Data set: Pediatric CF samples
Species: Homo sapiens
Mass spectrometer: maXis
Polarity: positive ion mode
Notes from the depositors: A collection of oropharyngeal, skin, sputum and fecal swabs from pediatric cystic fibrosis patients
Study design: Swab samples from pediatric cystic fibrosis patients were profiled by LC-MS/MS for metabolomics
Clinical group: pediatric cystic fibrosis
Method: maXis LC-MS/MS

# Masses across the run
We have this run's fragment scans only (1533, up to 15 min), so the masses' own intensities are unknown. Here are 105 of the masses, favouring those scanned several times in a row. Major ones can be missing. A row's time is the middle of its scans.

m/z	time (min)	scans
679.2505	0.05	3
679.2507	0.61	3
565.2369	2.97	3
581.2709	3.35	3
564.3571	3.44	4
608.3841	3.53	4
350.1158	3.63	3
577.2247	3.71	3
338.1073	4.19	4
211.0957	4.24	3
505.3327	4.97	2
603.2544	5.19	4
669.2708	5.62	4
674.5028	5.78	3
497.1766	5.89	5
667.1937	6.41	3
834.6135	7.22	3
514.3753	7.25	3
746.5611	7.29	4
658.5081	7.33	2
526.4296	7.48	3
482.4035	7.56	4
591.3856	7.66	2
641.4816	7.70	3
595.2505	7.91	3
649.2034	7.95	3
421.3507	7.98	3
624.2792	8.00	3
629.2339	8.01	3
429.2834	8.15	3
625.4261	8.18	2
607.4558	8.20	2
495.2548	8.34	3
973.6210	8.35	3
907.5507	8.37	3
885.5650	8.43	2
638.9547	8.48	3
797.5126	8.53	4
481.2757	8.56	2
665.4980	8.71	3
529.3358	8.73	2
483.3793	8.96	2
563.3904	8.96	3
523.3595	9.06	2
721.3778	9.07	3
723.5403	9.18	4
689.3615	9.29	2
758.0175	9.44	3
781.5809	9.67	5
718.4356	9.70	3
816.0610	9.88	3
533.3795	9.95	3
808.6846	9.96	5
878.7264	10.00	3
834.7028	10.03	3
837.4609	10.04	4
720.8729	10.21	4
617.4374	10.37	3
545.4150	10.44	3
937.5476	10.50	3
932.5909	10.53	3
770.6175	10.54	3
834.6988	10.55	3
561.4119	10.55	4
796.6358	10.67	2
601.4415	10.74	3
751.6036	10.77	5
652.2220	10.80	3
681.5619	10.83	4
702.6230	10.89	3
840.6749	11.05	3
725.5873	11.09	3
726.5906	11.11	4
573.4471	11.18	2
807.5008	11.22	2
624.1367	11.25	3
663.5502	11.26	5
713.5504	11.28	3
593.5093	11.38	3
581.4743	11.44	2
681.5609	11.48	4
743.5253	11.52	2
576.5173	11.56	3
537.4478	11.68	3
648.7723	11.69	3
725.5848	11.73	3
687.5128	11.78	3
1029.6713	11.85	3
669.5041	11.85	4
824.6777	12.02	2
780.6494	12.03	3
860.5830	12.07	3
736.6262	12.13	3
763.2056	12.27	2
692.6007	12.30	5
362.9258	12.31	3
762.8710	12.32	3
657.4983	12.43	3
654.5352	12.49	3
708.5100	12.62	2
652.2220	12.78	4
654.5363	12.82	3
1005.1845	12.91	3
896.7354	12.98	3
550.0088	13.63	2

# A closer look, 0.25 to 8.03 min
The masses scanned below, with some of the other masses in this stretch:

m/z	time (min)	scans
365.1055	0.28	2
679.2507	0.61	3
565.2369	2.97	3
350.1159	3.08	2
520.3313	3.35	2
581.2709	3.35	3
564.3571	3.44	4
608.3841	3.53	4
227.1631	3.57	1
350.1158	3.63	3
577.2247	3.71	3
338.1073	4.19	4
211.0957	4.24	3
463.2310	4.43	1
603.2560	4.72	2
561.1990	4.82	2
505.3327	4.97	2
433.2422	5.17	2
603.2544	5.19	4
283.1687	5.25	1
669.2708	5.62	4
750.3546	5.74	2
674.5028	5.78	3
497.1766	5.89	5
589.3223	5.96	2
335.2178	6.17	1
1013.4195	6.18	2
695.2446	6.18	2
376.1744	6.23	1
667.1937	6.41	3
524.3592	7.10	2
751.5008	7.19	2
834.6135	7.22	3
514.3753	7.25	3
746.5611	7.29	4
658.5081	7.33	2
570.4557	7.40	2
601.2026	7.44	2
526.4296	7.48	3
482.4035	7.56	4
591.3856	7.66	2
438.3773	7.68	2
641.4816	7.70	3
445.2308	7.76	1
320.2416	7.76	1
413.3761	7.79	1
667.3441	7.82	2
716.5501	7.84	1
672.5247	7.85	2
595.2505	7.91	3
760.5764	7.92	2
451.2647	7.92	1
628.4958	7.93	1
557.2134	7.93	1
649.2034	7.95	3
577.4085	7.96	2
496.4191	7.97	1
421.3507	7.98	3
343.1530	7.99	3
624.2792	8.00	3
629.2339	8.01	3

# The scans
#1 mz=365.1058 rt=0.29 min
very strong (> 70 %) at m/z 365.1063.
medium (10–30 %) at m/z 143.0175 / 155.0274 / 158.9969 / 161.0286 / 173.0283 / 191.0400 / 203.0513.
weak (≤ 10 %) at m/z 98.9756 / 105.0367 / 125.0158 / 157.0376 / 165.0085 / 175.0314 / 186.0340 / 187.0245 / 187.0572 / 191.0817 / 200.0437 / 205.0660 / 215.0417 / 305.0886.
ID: The ion is C12H22NaO11+. This scan alone may not settle the call.

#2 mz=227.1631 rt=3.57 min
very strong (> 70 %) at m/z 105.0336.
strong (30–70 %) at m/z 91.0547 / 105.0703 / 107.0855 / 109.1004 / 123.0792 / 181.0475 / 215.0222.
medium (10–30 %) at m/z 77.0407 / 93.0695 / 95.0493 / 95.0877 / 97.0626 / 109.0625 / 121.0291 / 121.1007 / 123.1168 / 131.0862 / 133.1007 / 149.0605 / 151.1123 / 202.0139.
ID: Tentative composition C13H23O3+. Estimated probability 0.84.
Fragment ions:
  151.1123 C10H15O+
  133.1007 C10H13+
  123.1168 C9H15+
  123.0792 C8H11O+
  121.1007 C9H13+
  109.1004 C8H13+
  107.0855 C8H11+
  105.0703 C8H9+
  105.0336 C7H5O+
  95.0493 C6H7O+
  93.0695 C7H9+
  91.0547 C7H7+

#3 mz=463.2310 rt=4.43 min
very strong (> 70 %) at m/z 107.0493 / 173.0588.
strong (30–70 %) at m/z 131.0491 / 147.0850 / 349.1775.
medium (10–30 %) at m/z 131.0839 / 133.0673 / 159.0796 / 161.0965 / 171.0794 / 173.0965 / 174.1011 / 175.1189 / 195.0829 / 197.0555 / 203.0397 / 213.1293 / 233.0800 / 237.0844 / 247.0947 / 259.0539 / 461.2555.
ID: [M+H]+ of C25H34O8; a weak lead is OCC1OC(OC(CCCCc2ccc(O)cc2)CCc2ccc(O)cc2)C(O)C(O)C1O or something close to it. Estimated probability 0.58.
Ranked candidates for C25H34O8 [M+H]+:
  OCC1OC(OC(CCCCc2ccc(O)cc2)CCc2ccc(O)cc2)C(O)C(O)C1O, p=0.31
  none of these, p=0.69
Fragment ions:
  349.1775 C23H25O3+
  247.0947 C14H15O4+
  233.0800 C13H13O4+
  173.0965 C12H13O+
  173.0588 C11H9O2+
  171.0794 C12H11O+
  161.0965 C11H13O+
  159.0796 C11H11O+
  131.0491 C9H7O+
  107.0493 C7H7O+

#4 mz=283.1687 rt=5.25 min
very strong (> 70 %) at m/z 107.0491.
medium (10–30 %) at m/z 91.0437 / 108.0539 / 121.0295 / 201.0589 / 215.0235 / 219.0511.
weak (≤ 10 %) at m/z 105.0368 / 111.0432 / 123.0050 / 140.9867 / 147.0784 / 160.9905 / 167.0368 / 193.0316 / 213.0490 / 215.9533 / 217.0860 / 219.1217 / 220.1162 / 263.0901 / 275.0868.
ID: The ion is C19H23O2+. Estimated probability 0.94.
Fragment ions:
  111.0432 C6H7O2+
  107.0491 C7H7O+

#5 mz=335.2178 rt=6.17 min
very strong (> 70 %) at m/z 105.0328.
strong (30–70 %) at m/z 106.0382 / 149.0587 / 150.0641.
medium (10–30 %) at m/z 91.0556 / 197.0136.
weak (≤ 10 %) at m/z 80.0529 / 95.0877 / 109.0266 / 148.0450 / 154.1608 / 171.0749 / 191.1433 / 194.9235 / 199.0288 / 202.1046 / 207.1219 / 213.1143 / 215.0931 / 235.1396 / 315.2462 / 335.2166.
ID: The ion is C18H32NaO4+. This ion alone may not settle the call. Estimated probability 0.96.
Fragment ions:
  335.2166 precursor
  191.1433 C13H19O+
  149.0587 C9H9O2+
  109.0266 C4H6NaO2+
  105.0328 C7H5O+

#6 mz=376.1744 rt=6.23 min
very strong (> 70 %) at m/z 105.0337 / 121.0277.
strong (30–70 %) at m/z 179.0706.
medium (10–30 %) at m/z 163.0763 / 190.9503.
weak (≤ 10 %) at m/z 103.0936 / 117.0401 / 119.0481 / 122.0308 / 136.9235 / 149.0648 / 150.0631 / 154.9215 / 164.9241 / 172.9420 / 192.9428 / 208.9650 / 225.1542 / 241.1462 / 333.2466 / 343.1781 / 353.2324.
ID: The ion is C20H26NO6+. Estimated probability 0.91. Class: Benzene and substituted derivatives.
Fragment ions:
  179.0706 C10H11O3+
  121.0277 C7H5O2+
  105.0337 C7H5O+

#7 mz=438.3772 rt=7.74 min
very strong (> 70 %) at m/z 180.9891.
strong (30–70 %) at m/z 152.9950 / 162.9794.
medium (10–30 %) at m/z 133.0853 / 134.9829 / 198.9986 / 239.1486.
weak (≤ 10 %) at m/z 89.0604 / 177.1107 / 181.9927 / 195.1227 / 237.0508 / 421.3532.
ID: C23H52NO6+; most likely C23H48O6 as [M+NH4]+. No structure assigned. Some main peaks are unassigned, so the spectrum may be mixed.

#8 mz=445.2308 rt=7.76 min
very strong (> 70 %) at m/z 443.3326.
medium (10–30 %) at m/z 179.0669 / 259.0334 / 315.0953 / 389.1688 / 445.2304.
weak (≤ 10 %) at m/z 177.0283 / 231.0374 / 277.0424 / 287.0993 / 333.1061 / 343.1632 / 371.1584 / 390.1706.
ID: Tentative composition C20H39NaO7P+.

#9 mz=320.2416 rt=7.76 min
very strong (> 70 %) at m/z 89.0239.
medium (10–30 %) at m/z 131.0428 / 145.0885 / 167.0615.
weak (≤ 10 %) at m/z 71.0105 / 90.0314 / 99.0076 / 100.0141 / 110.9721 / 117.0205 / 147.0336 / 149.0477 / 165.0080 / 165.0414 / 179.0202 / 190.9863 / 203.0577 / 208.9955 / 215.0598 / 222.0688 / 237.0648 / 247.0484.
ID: Tentative composition C16H34NO5+. This scan alone may not settle the call. Estimated probability 0.80.
Fragment ions:
  145.0885 C10H11N+•
  99.0076 C4H3O3+
  89.0239 C3H5O3+

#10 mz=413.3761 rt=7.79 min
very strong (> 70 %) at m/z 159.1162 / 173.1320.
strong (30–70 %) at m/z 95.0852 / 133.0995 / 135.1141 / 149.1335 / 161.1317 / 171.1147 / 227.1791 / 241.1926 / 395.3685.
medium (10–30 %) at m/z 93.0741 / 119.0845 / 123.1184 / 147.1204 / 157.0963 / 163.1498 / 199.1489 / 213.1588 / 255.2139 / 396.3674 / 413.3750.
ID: The ion is C29H49O+.

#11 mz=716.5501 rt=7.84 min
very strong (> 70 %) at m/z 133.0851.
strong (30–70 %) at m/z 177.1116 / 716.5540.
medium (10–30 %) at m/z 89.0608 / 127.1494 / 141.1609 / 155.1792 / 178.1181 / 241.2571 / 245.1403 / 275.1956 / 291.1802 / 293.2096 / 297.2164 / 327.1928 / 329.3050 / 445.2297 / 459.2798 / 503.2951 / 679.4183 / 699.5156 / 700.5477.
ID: C36H78NO12+; most likely C36H74O12 as [M+NH4]+. No structure assigned. Estimated probability 0.75.
Ranked candidates for C36H74O12 [M+NH4]+:
  CCCCCCCCCCCCCCOCCOCCOCCOCCOCCOCCOCCOCCOCCOCCOCCO, p=0.14
  CCCCCCCCOCCOCCOCCOCCOCCOCCOCCOCCOCCOCCOCCOCCCCCC, p=0.04
  none of these, p=0.82
Fragment ions:
  716.5540 precursor
  459.2798 C20H43O11+
  329.3050 C20H41O3+
  327.1928 C21H27O3+
  293.2096 C18H29O3+
  291.1802 C14H27O6+
  245.1403 C15H19NO2+•
  177.1116 C8H17O4+
  155.1792 C11H23+
  133.0851 C6H13O3+

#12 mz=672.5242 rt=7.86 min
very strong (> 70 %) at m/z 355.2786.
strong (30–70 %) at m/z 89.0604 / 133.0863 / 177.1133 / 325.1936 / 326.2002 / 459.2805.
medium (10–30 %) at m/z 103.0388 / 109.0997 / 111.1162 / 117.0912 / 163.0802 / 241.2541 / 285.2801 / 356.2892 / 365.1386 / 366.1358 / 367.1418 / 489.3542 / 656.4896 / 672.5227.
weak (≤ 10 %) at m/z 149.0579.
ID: Tentative composition C34H74NO11+.

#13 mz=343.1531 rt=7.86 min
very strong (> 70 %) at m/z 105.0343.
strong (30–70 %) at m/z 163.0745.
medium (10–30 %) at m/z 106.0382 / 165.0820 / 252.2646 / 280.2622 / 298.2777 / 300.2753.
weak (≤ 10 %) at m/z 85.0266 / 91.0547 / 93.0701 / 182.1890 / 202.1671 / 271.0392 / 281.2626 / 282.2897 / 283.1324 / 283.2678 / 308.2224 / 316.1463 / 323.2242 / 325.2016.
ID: The ion is C20H23O5+.

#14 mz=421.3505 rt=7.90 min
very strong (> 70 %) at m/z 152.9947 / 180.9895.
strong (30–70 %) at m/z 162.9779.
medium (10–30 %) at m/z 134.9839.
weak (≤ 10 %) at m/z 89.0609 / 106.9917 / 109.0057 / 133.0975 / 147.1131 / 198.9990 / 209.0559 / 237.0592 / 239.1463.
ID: Tentative composition C23H49O6+. This ion alone may not settle the call. Some main peaks are unassigned, so the spectrum may be mixed.

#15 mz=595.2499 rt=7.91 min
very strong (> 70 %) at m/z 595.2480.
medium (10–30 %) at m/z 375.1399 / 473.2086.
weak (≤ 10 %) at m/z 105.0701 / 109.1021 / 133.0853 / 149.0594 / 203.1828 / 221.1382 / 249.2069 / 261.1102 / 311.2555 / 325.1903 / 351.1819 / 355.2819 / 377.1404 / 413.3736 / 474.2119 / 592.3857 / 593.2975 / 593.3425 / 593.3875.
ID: Tentative composition C31H40NaO10+.

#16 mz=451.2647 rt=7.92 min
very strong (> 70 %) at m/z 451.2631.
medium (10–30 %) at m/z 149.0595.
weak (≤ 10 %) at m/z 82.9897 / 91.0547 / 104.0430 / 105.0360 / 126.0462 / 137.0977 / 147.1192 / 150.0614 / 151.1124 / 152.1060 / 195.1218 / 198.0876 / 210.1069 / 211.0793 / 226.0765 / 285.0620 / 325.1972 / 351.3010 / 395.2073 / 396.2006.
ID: By mass alone: 91.0547 C7H7+. No formula scored well. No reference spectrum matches.

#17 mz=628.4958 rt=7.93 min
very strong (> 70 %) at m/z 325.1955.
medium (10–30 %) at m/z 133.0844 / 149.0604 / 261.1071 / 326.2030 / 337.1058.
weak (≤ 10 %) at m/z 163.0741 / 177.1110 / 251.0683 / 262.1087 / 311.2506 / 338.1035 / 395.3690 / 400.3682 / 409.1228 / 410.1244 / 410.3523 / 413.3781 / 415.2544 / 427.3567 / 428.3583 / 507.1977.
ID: Tentative composition C32H70NO10+.

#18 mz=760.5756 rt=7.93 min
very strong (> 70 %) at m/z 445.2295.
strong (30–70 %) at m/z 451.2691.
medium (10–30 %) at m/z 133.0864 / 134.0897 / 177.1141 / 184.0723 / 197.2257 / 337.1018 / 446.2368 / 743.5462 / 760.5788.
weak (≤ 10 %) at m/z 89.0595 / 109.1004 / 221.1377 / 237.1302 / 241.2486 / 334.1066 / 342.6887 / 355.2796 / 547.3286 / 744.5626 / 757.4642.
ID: Tentative composition C38H82NO13+. This scan alone may not settle the call.

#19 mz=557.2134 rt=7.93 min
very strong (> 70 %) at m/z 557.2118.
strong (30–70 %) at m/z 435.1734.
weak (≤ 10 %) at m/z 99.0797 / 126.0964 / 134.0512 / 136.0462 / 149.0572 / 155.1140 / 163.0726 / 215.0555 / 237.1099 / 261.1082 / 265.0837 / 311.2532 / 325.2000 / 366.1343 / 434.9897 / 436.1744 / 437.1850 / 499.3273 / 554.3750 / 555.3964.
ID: Tentative composition C31H34NaO8+. This scan alone may not settle the call.

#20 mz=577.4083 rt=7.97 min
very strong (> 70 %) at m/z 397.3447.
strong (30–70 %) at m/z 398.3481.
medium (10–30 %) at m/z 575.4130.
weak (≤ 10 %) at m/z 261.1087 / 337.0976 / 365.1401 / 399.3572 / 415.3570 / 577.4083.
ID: Tentative composition C34H57O7+. This scan alone may not settle the call. Estimated probability 0.70.
Ranked candidates for C34H56O7 [M+H]+:
  CC(C)C(C)CCC(C)C1CCC2C3CC=C4CC(OC5OC(CO)C(O)C(O)C5O)CCC4(C)C3C(=O)CC12C, p=0.11
  CC1CCC2(CC3CC4C5CCC6CC(OC7OC(CO)C(O)C(O)C7O)CCC6(C)C5CCC4(C)C3C2C)OC1, p=0.07
  none of these, p=0.82
Fragment ions:
  577.4083 precursor
  397.3447 C28H45O+

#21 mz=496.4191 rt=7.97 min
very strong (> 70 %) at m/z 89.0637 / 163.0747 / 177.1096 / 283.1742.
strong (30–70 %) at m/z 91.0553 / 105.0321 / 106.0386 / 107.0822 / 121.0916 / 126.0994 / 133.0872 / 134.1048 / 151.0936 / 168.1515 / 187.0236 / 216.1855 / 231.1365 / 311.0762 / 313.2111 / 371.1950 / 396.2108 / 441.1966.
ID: Tentative composition C26H58NO7+. Some main peaks are unassigned, so the spectrum may be mixed.

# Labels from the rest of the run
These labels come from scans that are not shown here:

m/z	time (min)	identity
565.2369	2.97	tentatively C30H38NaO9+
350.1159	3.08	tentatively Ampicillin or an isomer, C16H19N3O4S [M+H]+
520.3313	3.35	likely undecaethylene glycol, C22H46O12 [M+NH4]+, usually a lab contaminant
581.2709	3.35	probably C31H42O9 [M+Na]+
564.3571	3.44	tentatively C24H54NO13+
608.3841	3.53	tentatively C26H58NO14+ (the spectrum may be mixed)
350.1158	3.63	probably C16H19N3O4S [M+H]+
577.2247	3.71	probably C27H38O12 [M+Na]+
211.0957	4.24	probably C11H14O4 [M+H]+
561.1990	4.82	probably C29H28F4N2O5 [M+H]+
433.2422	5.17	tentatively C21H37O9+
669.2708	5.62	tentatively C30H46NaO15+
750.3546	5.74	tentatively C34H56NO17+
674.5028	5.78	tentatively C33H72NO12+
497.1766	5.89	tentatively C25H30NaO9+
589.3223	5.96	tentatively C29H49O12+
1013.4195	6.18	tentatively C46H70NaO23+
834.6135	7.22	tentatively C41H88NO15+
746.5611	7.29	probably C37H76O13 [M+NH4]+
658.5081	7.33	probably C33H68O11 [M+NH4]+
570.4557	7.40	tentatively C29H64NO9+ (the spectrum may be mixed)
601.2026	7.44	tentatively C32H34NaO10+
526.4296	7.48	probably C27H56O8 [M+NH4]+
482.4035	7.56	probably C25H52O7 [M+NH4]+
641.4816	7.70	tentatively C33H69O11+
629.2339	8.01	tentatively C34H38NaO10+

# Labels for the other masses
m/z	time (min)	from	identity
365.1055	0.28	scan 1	probably C12H22NaO11+
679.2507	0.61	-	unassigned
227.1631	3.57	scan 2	tentatively C13H23O3+
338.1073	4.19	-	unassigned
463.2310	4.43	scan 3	tentatively OCC1OC(OC(CCCCc2ccc(O)cc2)CCc2ccc(O)cc2)C(O)C(O)C1O or an isomer, C25H34O8 [M+H]+
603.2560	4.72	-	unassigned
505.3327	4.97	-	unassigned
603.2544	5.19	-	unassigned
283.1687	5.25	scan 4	C19H23O2+
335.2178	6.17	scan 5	probably C18H32NaO4+
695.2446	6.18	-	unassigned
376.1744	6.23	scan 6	C20H26NO6+
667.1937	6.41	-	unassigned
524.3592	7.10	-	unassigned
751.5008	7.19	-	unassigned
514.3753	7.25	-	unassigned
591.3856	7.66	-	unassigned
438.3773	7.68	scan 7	probably C23H48O6 [M+NH4]+ (the spectrum may be mixed)
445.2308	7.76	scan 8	tentatively C20H39NaO7P+
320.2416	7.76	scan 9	tentatively C16H34NO5+
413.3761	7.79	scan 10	probably C29H49O+
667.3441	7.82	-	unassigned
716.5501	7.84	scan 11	probably C36H74O12 [M+NH4]+
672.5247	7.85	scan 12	tentatively C34H74NO11+
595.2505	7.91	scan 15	tentatively C31H40NaO10+
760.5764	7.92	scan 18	tentatively C38H82NO13+
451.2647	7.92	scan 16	unassigned
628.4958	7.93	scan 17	tentatively C32H70NO10+
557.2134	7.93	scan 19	tentatively C31H34NaO8+
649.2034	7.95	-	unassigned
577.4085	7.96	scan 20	tentatively C34H57O7+
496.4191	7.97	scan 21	tentatively C26H58NO7+ (the spectrum may be mixed)
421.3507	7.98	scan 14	tentatively C23H49O6+ (the spectrum may be mixed)
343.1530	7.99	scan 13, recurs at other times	probably C20H23O5+ (perhaps background, or a peak's tail)
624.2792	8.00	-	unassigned